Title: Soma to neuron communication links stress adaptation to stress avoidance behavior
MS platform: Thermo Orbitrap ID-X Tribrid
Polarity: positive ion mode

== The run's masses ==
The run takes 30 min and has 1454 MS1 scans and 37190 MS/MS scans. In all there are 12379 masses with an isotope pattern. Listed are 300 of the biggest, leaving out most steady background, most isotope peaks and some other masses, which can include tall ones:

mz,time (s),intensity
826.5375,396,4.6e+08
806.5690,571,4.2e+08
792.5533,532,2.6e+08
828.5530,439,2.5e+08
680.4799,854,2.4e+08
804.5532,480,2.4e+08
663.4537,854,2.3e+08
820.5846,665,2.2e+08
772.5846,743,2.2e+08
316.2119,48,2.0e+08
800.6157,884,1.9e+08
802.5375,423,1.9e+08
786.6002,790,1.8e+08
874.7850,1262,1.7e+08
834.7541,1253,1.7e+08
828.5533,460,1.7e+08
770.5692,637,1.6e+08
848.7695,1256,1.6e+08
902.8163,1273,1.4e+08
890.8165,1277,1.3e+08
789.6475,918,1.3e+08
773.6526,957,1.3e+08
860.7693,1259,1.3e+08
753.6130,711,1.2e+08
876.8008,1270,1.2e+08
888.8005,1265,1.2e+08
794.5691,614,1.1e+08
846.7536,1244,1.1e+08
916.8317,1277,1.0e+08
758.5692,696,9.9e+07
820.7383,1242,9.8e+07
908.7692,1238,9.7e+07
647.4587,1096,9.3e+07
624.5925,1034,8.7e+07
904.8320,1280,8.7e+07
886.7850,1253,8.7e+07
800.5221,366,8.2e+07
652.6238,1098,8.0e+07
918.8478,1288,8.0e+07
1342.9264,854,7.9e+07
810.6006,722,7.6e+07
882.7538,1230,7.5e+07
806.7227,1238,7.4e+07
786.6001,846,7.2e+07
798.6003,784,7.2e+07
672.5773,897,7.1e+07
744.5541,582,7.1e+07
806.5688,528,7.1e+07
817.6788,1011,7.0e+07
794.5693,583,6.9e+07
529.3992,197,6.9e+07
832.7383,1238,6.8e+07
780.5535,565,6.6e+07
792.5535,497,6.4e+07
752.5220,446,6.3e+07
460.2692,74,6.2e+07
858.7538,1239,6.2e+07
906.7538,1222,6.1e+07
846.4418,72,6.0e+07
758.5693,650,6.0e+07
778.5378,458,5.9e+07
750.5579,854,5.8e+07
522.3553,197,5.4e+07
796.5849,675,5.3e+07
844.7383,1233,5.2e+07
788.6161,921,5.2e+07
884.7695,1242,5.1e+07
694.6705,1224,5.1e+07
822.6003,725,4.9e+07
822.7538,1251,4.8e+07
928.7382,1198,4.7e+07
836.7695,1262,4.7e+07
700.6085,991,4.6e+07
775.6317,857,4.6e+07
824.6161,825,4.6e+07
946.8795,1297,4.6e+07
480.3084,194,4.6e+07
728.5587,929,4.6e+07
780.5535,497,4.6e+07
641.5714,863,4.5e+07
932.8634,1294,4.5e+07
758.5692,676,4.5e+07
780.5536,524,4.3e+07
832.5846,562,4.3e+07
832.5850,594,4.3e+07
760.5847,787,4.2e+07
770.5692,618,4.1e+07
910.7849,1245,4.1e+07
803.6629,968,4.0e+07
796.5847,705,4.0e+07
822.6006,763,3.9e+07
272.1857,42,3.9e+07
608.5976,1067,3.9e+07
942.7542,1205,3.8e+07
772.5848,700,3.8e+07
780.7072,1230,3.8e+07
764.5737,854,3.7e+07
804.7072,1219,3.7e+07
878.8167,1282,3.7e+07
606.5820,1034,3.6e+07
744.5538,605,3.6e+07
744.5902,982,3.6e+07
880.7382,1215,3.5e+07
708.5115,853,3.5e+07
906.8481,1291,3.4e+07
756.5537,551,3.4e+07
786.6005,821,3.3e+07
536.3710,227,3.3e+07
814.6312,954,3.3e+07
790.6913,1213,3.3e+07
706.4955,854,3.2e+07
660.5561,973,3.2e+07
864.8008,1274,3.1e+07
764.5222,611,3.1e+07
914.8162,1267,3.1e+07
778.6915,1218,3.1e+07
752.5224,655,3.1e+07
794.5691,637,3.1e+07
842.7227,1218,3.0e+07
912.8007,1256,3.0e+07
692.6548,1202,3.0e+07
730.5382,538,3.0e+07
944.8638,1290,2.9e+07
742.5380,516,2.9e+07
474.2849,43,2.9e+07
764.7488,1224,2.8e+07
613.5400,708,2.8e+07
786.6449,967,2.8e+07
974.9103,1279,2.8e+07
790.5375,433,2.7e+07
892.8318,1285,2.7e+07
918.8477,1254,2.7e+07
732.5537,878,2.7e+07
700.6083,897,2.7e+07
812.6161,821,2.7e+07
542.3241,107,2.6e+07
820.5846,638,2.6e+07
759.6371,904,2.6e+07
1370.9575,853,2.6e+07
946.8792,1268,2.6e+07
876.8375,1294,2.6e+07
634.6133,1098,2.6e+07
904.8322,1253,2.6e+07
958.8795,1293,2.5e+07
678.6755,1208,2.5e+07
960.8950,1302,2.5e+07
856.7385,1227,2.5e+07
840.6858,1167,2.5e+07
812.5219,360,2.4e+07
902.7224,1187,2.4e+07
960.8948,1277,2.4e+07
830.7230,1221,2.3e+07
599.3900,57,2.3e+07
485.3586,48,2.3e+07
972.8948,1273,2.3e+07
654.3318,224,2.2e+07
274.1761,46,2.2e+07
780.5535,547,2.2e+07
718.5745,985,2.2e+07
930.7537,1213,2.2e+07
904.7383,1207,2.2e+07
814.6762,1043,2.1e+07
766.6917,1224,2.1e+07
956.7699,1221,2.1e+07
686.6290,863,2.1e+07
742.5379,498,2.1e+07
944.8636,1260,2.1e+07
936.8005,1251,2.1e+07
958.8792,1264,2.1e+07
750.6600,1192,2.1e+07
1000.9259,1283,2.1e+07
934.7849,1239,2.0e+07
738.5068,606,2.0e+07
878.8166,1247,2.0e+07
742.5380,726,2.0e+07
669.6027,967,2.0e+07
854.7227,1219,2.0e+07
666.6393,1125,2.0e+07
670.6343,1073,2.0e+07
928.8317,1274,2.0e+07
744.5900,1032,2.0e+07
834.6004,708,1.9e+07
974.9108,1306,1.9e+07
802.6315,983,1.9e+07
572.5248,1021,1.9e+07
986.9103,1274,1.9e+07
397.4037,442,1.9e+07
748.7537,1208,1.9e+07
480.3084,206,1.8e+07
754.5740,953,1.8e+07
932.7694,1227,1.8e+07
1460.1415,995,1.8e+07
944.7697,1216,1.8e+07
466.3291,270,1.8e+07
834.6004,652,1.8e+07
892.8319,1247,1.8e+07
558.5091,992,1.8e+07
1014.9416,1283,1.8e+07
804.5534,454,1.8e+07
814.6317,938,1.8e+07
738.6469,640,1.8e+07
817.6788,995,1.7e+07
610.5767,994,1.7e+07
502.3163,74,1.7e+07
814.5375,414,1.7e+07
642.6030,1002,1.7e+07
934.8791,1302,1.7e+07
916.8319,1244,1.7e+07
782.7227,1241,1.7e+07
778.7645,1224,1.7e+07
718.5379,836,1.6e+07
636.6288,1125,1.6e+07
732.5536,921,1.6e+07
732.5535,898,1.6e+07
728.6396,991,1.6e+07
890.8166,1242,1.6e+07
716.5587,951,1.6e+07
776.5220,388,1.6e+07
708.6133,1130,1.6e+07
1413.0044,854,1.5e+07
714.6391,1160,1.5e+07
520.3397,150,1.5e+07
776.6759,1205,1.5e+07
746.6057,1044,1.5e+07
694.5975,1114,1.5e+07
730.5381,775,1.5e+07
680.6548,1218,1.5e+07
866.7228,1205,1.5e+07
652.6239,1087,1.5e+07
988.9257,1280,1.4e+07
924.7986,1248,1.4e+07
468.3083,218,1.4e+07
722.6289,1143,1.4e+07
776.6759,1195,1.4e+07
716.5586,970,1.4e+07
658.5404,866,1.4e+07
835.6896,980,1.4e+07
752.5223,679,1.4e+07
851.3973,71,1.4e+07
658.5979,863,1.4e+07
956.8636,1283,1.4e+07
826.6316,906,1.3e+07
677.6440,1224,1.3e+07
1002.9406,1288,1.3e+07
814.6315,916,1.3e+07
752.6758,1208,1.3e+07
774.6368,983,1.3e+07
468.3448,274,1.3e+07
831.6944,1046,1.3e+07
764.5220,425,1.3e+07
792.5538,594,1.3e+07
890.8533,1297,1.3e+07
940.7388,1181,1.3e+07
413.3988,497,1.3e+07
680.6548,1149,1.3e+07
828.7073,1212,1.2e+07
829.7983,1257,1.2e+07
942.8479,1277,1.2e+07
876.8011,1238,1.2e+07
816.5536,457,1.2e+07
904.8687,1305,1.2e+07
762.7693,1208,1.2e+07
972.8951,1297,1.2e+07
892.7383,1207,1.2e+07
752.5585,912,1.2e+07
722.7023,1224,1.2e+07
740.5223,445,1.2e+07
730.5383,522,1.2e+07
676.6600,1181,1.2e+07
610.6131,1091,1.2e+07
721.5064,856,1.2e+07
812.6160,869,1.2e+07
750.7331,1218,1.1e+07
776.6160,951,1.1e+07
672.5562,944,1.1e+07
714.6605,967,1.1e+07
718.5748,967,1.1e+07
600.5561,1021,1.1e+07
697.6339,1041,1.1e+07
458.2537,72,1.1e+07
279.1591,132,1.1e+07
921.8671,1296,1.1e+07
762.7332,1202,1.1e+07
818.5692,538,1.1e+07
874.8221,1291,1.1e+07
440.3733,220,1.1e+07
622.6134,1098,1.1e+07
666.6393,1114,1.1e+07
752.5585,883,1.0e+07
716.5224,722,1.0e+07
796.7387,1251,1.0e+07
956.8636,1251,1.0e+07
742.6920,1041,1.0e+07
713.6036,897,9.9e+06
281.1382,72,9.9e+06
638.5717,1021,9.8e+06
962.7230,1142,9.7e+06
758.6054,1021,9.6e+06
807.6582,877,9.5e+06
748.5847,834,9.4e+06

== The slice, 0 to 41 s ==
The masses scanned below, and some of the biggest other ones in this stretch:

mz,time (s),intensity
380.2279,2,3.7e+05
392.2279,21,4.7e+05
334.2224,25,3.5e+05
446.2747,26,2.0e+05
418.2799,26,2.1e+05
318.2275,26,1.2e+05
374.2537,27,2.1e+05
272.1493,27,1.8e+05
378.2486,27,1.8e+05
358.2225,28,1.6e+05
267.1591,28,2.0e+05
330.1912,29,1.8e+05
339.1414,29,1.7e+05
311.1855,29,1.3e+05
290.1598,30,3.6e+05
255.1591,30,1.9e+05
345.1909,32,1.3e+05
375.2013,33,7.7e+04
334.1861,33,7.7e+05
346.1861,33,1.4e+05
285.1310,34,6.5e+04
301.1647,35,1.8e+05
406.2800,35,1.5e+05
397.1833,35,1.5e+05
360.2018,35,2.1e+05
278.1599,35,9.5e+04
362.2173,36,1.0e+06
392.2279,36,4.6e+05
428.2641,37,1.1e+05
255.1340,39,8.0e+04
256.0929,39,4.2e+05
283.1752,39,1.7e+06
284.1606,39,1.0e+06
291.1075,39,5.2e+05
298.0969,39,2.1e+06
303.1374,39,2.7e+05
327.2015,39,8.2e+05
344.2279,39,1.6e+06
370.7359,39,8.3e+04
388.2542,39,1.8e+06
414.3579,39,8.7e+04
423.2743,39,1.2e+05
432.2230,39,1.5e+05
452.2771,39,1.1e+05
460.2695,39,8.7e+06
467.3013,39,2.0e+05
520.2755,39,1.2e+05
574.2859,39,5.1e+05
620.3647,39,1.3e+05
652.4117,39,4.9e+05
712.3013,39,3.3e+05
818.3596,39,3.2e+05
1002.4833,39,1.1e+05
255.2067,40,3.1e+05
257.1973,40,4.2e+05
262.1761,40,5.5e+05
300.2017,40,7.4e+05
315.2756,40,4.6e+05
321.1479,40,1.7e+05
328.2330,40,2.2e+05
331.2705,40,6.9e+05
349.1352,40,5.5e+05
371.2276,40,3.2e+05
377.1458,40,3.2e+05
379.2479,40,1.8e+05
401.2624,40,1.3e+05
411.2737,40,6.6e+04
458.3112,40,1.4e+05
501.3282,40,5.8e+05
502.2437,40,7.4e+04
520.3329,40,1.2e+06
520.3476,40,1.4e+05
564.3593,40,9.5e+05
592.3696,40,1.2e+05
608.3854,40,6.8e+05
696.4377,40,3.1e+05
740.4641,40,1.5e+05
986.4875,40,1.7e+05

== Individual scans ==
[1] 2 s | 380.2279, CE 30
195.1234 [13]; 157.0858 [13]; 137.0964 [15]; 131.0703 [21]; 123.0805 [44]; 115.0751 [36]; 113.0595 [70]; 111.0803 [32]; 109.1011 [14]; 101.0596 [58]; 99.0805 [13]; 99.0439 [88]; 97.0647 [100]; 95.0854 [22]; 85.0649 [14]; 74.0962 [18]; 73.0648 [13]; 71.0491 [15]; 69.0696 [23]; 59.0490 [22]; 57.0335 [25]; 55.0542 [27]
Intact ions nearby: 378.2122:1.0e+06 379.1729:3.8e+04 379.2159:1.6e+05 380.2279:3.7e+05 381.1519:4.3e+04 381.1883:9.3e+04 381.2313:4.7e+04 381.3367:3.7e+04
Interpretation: Ion formula C17H34NO8+; adduct and structure open. Estimated probability 0.97.
Peaks: 55.0542: C4H7+; 57.0335: C3H5O+; 59.0490: C3H7O+; 69.0696: C5H9+; 71.0491: C4H7O+; 73.0648: C4H9O+; 85.0649: C5H9O+; 95.0854: C7H11+; 97.0647: C6H9O+; 99.0439: C5H7O2+; 99.0805: C6H11O+; 101.0596: C5H9O2+; 109.1011: C8H13+; 111.0803: C7H11O+; 113.0595: C6H9O2+; 115.0751: C6H11O2+; 123.0805: C8H11O+; 131.0703: C6H11O3+; 137.0964: C9H13O+; 157.0858: C8H13O3+

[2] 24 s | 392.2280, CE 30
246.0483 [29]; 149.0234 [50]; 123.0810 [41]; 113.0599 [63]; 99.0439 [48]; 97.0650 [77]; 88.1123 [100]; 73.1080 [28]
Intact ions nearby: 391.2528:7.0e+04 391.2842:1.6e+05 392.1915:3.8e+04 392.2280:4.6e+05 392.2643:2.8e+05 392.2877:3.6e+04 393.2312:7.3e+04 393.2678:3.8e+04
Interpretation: Ion formula probably C18H34NO8+. Estimated probability 0.69.
Peaks: 97.0650: C6H9O+; 99.0439: C5H7O2+; 113.0599: C6H9O2+; 123.0810: C8H11O+; 149.0234: C8H5O3+

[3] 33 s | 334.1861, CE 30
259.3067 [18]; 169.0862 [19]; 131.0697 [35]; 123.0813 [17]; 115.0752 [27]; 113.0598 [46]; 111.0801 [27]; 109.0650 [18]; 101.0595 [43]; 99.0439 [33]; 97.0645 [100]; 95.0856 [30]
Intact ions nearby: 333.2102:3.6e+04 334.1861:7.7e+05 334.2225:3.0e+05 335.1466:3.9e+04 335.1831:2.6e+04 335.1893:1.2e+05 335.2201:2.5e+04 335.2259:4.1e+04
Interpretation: Ion formula C15H28NO7+; adduct and structure open. Estimated probability 0.97.
Peaks: 95.0856: C7H11+; 97.0645: C6H9O+; 99.0439: C5H7O2+; 101.0595: C5H9O2+; 109.0650: C7H9O+; 111.0801: C7H11O+; 113.0598: C6H9O2+; 115.0752: C6H11O2+; 131.0697: C6H11O3+; 169.0862: C9H13O3+

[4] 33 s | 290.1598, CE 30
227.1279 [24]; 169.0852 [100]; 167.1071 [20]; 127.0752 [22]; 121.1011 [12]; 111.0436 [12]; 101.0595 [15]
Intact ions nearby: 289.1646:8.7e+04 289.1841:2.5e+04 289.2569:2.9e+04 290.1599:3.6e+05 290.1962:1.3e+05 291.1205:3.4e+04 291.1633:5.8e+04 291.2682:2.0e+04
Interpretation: Likely formula C13H20O6 ([M+NH4]+, ion C13H24NO6+). Estimated probability 0.90.
Structure candidates for C13H20O6 [M+NH4]+, most likely first: 6,8-dioxotridecanedioic acid, O=C(O)CCCCC(=O)CC(=O)CCCCC(=O)O, p=0.05; CCC1CC(=O)OC(C)CC(=O)OC(C)CC(=O)O1, p=0.03; CC(C)(CC(=O)CC(=O)CC(C)(C)C(=O)O)C(=O)O (in silico), p=0.03; not listed, p=0.89
Peaks: 101.0595: C5H9O2+; 111.0436: C6H7O2+; 121.1011: C9H13+; 127.0752: C7H11O2+; 167.1071: C10H15O2+; 169.0852: C9H13O3+; 227.1279: C12H19O4+ (CH5NO2 lost)

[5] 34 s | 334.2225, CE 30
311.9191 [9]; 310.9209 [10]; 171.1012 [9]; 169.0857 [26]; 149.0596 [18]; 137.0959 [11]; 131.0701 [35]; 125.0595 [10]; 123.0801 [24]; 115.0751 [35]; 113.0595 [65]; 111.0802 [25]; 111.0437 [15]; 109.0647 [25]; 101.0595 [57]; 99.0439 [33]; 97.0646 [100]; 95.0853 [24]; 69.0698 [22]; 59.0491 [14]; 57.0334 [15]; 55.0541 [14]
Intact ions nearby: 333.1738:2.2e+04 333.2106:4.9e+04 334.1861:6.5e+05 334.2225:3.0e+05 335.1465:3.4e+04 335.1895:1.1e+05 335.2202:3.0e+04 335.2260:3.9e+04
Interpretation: Likely formula C16H28O6 ([M+NH4]+, ion C16H32NO6+). Estimated probability 0.95.
Peaks: 55.0541: C4H7+; 57.0334: C3H5O+; 59.0491: C3H7O+; 69.0698: C5H9+; 95.0853: C7H11+; 97.0646: C6H9O+; 99.0439: C5H7O2+; 101.0595: C5H9O2+; 109.0647: C7H9O+; 111.0437: C6H7O2+; 111.0802: C7H11O+; 113.0595: C6H9O2+; 115.0751: C6H11O2+; 123.0801: C8H11O+; 125.0595: C7H9O2+; 131.0701: C6H11O3+; 137.0959: C9H13O+; 149.0596: C9H9O2+; 169.0857: C9H13O3+; 171.1012: C9H15O3+

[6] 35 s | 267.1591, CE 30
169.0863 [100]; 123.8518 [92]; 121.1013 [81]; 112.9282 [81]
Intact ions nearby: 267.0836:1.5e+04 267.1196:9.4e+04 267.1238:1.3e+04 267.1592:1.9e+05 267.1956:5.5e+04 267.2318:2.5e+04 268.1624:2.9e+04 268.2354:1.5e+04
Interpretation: Ion formula C15H23O4+; adduct and structure open. Estimated probability 0.94.
Peaks: 121.1013: C9H13+; 169.0863: C9H13O3+ (C6H10O lost)

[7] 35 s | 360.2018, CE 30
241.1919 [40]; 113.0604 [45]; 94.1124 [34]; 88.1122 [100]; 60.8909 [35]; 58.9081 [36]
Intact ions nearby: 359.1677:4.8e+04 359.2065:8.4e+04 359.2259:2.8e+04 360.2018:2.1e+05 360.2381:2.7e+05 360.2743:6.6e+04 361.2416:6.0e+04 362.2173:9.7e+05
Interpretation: Ion formula probably C17H30NO7+. A better scan would help confirm this. Estimated probability 0.82. The spectrum may be mixed.
Peaks: 88.1122: C5H14N+; 113.0604: C6H9O2+

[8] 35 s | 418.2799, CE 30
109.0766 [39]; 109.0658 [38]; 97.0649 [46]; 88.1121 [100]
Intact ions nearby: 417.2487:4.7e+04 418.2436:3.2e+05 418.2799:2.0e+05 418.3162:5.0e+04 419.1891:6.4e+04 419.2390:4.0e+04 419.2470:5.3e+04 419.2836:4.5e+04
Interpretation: Ion formula probably C21H40NO7+. A better scan would help confirm this. Estimated probability 0.88. The spectrum may be mixed.
Peaks: 88.1121: C5H14N+; 97.0649: C6H9O+

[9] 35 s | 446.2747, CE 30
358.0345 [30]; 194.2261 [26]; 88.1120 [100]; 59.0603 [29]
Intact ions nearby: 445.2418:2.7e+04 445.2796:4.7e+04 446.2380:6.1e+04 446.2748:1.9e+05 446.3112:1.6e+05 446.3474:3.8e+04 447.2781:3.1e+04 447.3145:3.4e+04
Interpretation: Ion formula probably C22H40NO8+. A better scan would help confirm this. Estimated probability 0.86. The spectrum may be mixed.
Peaks: 88.1120: C5H14N+

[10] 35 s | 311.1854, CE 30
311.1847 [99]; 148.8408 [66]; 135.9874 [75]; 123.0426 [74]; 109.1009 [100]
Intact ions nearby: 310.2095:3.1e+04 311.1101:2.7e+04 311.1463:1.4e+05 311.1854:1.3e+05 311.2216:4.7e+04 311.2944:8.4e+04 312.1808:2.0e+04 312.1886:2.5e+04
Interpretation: Ion formula probably C17H27O5+. A better scan would help confirm this. The spectrum may be mixed.

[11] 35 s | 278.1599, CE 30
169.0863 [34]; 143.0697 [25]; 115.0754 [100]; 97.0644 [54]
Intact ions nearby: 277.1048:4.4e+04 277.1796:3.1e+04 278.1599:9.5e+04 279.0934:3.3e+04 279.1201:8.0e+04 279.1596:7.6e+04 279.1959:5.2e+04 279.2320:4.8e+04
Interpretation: Ion formula C12H24NO6+; adduct and structure open. Estimated probability 0.94.
Peaks: 97.0644: C6H9O+; 115.0754: C6H11O2+; 143.0697: C7H11O3+; 169.0863: C9H13O3+

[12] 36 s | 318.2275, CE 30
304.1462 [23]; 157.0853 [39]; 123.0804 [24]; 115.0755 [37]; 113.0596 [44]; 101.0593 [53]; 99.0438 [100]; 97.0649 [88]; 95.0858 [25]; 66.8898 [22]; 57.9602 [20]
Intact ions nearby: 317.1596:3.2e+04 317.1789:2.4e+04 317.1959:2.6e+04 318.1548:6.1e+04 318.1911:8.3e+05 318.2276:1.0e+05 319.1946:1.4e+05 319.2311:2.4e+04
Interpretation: Ion formula probably C16H32NO5+. Estimated probability 0.83. The spectrum may be mixed.
Peaks: 95.0858: C7H11+; 97.0649: C6H9O+; 99.0438: C5H7O2+; 101.0593: C5H9O2+; 113.0596: C6H9O2+; 115.0755: C6H11O2+; 123.0804: C8H11O+; 157.0853: C8H13O3+

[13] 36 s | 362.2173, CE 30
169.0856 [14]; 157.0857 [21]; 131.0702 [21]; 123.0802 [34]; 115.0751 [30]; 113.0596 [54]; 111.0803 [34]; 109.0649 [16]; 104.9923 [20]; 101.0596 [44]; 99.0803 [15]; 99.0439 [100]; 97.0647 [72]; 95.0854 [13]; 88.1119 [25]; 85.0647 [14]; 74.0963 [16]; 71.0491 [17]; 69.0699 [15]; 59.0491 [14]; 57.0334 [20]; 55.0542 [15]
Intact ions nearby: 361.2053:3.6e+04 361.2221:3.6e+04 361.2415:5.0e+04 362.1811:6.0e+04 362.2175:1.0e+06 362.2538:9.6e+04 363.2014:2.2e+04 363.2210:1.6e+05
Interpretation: Ion formula C17H32NO7+; adduct and structure open. Estimated probability 0.98.
Peaks: 55.0542: C4H7+; 57.0334: C3H5O+; 59.0491: C3H7O+; 69.0699: C5H9+; 71.0491: C4H7O+; 85.0647: C5H9O+; 95.0854: C7H11+; 97.0647: C6H9O+; 99.0439: C5H7O2+; 99.0803: C6H11O+; 101.0596: C5H9O2+; 109.0649: C7H9O+; 111.0803: C7H11O+; 113.0596: C6H9O2+; 115.0751: C6H11O2+; 123.0802: C8H11O+; 131.0702: C6H11O3+; 157.0857: C8H13O3+; 169.0856: C9H13O3+

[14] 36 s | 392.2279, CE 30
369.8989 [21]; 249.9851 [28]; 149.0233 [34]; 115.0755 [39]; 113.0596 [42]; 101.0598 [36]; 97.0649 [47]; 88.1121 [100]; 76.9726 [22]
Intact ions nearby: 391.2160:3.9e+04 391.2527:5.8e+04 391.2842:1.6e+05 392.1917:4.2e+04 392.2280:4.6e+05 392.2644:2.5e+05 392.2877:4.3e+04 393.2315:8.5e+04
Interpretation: Ion formula C18H34NO8+; adduct and structure open. A better scan would help confirm this. Estimated probability 0.97.
Peaks: 97.0649: C6H9O+; 101.0598: C5H9O2+; 113.0596: C6H9O2+; 115.0755: C6H11O2+; 149.0233: C8H5O3+

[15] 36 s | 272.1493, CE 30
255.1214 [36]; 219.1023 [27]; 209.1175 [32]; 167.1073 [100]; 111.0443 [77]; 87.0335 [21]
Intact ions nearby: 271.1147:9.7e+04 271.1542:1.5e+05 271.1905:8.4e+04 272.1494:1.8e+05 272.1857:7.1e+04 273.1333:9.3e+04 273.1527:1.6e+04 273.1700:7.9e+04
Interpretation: Ion formula probably C13H22NO5+. Estimated probability 0.83.
Peaks: 111.0443: C6H7O2+; 167.1073: C10H15O2+; 209.1175: C12H17O3+ (CH5NO2 lost); 255.1214: C13H19O5+ (NH3 lost)

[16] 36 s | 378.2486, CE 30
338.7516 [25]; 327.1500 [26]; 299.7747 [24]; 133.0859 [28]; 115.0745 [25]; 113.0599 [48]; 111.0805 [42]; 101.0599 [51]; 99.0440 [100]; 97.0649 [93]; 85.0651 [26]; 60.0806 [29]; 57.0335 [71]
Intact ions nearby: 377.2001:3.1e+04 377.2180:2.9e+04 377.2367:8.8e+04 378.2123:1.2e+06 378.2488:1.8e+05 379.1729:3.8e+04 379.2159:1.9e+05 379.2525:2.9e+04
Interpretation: Ion formula probably C18H36NO7+. Estimated probability 0.75. The spectrum may be mixed.
Peaks: 57.0335: C3H5O+; 60.0806: C3H10N+; 85.0651: C5H9O+; 97.0649: C6H9O+; 99.0440: C5H7O2+; 101.0599: C5H9O2+; 111.0805: C7H11O+; 113.0599: C6H9O2+; 115.0745: C6H11O2+; 133.0859: C6H13O3+

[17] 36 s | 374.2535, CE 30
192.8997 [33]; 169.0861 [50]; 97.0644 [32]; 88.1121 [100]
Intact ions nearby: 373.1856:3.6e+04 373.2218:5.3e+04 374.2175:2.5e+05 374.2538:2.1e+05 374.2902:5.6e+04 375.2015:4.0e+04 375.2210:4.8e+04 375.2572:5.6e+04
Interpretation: Ion formula probably C19H36NO6+. Estimated probability 0.54. The spectrum may be mixed.
Peaks: 88.1121: C5H14N+; 97.0644: C6H9O+; 169.0861: C9H13O3+

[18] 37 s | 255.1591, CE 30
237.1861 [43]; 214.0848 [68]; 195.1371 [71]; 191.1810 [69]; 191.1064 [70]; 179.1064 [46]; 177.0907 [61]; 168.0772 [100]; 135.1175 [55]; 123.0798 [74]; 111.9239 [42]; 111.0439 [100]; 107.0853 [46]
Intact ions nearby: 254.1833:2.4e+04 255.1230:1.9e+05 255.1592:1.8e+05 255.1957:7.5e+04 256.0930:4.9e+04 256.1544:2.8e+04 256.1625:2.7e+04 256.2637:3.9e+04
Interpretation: Ion formula probably C14H23O4+. Estimated probability 0.58. The spectrum may be mixed.
Peaks: 107.0853: C8H11+; 111.0439: C6H7O2+; 123.0798: C8H11O+; 135.1175: C10H15+; 168.0772: C9H12O3+•; 177.0907: C11H13O2+; 179.1064: C11H15O2+ (C3H8O2 lost); 191.1064: C12H15O2+; 195.1371: C12H19O2+ (C2H4O2 lost)

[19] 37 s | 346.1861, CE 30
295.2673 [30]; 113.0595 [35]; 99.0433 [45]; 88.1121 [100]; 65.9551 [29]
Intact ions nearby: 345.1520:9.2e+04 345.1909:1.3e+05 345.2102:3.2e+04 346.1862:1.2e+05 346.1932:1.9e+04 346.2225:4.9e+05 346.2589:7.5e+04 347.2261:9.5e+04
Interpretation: Ion formula probably C16H28NO7+. A better scan would help confirm this. Estimated probability 0.69. The spectrum may be mixed.
Peaks: 88.1121: C5H14N+; 99.0433: C5H7O2+; 113.0595: C6H9O2+

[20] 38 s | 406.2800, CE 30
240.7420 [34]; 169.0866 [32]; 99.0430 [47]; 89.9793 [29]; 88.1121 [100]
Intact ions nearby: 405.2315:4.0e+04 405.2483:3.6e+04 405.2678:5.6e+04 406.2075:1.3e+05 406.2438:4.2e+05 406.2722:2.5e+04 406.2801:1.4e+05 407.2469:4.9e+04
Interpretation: Ion formula probably C20H40NO7+. A better scan would help confirm this. Estimated probability 0.73. The spectrum may be mixed.
Peaks: 88.1121: C5H14N+; 99.0430: C5H7O2+; 169.0866: C9H13O3+

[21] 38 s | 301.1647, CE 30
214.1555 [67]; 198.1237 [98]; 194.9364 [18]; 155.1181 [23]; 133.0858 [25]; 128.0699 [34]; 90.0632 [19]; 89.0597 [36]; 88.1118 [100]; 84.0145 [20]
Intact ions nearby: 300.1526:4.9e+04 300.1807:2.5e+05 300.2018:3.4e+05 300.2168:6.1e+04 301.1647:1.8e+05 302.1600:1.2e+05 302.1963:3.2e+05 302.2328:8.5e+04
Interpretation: Ion formula probably C15H25O6+. Another ion of the same compound would help confirm this. The spectrum may be mixed.

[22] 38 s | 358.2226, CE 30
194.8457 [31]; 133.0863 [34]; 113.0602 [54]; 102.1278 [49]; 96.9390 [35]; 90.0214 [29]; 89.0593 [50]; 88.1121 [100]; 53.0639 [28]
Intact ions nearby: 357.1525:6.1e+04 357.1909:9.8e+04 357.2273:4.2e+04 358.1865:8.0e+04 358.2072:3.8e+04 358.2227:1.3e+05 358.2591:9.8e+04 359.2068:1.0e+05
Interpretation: Ion formula probably C18H32NO6+. A better scan would help confirm this. Estimated probability 0.83. The spectrum may be mixed.
Peaks: 88.1121: C5H14N+; 89.0593: C4H9O2+; 102.1278: C6H16N+; 113.0602: C6H9O2+; 133.0863: C6H13O3+

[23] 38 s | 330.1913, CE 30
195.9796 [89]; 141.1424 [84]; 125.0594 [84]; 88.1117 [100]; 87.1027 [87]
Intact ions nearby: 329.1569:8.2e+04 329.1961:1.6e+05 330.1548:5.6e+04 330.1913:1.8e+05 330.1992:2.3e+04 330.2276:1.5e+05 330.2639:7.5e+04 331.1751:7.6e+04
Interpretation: Ion formula C16H28NO6+; adduct and structure open. A better scan would help confirm this. Some main peaks are unassigned, so the spectrum may be mixed. The spectrum may be mixed.

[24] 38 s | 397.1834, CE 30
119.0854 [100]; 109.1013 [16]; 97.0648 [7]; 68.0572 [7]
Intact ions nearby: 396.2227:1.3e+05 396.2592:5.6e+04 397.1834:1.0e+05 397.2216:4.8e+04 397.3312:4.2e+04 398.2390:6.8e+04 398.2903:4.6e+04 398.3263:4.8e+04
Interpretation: Likely formula C18H30O8 ([M+Na]+, ion C18H30NaO8+). Another ion of the same compound would help confirm this. Estimated probability 0.90.
Peaks: 97.0648: C6H9O+; 109.1013: C8H13+; 119.0854: C9H11+

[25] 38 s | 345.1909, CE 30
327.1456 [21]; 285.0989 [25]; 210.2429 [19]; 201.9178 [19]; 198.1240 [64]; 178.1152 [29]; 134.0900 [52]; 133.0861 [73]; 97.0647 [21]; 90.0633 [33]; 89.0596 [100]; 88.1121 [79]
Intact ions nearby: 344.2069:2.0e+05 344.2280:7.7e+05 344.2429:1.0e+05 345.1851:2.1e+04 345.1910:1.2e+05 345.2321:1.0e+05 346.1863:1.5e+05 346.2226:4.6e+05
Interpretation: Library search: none. Formula: undetermined. By mass alone: 133.0861 C6H13O3+, 97.0647 C6H9O+, 89.0596 C4H9O2+, 88.1121 C5H14N+. Often a marker: 133.0861 (polyethylene glycol unit), 89.0596 (polyethylene glycol unit); isomers are possible. The spectrum may be mixed.

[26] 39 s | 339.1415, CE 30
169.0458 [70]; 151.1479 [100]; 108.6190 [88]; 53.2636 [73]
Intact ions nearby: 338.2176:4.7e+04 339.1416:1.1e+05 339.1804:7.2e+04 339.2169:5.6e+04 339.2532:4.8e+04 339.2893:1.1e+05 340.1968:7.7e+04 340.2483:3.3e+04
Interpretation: Ion formula C15H24NaO7+; adduct and structure open. Another ion of the same compound would help confirm this. The spectrum may be mixed.

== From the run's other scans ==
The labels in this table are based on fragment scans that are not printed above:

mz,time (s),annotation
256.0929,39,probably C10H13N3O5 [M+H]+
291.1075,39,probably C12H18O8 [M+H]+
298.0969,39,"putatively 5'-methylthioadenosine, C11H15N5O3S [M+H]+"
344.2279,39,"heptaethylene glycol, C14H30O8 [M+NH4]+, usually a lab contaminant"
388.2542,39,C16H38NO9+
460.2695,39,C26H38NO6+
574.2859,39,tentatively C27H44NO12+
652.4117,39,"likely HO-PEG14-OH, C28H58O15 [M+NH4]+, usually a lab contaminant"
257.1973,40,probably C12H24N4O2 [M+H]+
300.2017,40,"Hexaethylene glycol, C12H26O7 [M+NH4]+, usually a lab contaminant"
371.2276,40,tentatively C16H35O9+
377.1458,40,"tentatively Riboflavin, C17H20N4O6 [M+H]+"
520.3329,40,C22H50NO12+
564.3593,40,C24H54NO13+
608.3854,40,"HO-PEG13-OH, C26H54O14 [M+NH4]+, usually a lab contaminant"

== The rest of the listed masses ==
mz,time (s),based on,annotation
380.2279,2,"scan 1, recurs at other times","C17H34NO8+ (perhaps background, or a peak's tail)"
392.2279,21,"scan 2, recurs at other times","tentatively C18H34NO8+ (perhaps background, or a peak's tail)"
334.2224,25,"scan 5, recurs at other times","probably C16H28O6 [M+NH4]+ (perhaps background, or a peak's tail)"
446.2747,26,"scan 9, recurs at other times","tentatively C22H40NO8+ (the spectrum may be mixed) (perhaps background, or a peak's tail)"
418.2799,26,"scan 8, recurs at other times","tentatively C21H40NO7+ (the spectrum may be mixed) (perhaps background, or a peak's tail)"
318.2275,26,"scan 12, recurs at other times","tentatively C16H32NO5+ (the spectrum may be mixed) (perhaps background, or a peak's tail)"
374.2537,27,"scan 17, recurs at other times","tentatively C19H36NO6+ (the spectrum may be mixed) (perhaps background, or a peak's tail)"
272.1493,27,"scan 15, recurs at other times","tentatively C13H22NO5+ (perhaps background, or a peak's tail)"
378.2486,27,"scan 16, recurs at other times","tentatively C18H36NO7+ (the spectrum may be mixed) (perhaps background, or a peak's tail)"
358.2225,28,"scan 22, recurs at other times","tentatively C18H32NO6+ (the spectrum may be mixed) (perhaps background, or a peak's tail)"
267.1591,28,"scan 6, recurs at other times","C15H23O4+ (perhaps background, or a peak's tail)"
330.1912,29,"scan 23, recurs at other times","probably C16H28NO6+ (the spectrum may be mixed) (perhaps background, or a peak's tail)"
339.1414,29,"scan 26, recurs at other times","probably C15H24NaO7+ (the spectrum may be mixed) (perhaps background, or a peak's tail)"
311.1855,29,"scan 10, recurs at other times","tentatively C17H27O5+ (the spectrum may be mixed) (perhaps background, or a peak's tail)"
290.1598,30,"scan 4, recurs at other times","probably C13H20O6 [M+NH4]+ (perhaps background, or a peak's tail)"
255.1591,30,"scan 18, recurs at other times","tentatively C14H23O4+ (the spectrum may be mixed) (perhaps background, or a peak's tail)"
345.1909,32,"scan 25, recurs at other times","not assigned (perhaps background, or a peak's tail)"
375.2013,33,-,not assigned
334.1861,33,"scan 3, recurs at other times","C15H28NO7+ (perhaps background, or a peak's tail)"
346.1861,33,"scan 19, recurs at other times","tentatively C16H28NO7+ (the spectrum may be mixed) (perhaps background, or a peak's tail)"
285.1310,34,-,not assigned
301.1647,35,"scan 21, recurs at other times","tentatively C15H25O6+ (the spectrum may be mixed) (perhaps background, or a peak's tail)"
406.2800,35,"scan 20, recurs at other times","tentatively C20H40NO7+ (the spectrum may be mixed) (perhaps background, or a peak's tail)"
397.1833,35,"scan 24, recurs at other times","probably C18H30O8 [M+Na]+ (perhaps background, or a peak's tail)"
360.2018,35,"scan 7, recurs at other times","tentatively C17H30NO7+ (the spectrum may be mixed) (perhaps background, or a peak's tail)"
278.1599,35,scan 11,C12H24NO6+
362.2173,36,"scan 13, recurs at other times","C17H32NO7+ (perhaps background, or a peak's tail)"
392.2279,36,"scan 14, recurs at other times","probably C18H34NO8+ (perhaps background, or a peak's tail)"
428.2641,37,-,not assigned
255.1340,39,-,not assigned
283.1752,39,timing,"probably [M+H]+ of the molecule that gives 300.2017 (Hexaethylene glycol), usually a lab contaminant"
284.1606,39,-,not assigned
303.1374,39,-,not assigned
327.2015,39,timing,"probably [M+H]+ of the molecule that gives 344.2279 (heptaethylene glycol), usually a lab contaminant"
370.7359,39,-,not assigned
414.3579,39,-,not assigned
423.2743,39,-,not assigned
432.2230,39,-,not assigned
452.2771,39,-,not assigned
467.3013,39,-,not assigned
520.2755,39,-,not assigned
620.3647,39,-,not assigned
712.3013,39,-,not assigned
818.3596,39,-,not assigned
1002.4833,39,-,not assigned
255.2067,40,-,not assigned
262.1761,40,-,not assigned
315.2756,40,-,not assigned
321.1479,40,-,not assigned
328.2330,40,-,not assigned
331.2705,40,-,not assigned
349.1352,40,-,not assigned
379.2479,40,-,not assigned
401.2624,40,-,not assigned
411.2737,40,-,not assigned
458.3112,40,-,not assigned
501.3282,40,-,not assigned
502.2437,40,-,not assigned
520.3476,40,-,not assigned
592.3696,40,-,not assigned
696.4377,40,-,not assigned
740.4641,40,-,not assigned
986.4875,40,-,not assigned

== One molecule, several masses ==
- At 39 s, 2 masses probably come from one molecule, heptaethylene glycol (C14H30O8), usually a lab contaminant: 344.2279 [M+NH4]+ and 327.2015 [M+H]+.
- At 40 s, 2 masses probably come from one molecule, Hexaethylene glycol (C12H26O7), usually a lab contaminant: 300.2017 [M+NH4]+ and 283.1752 [M+H]+.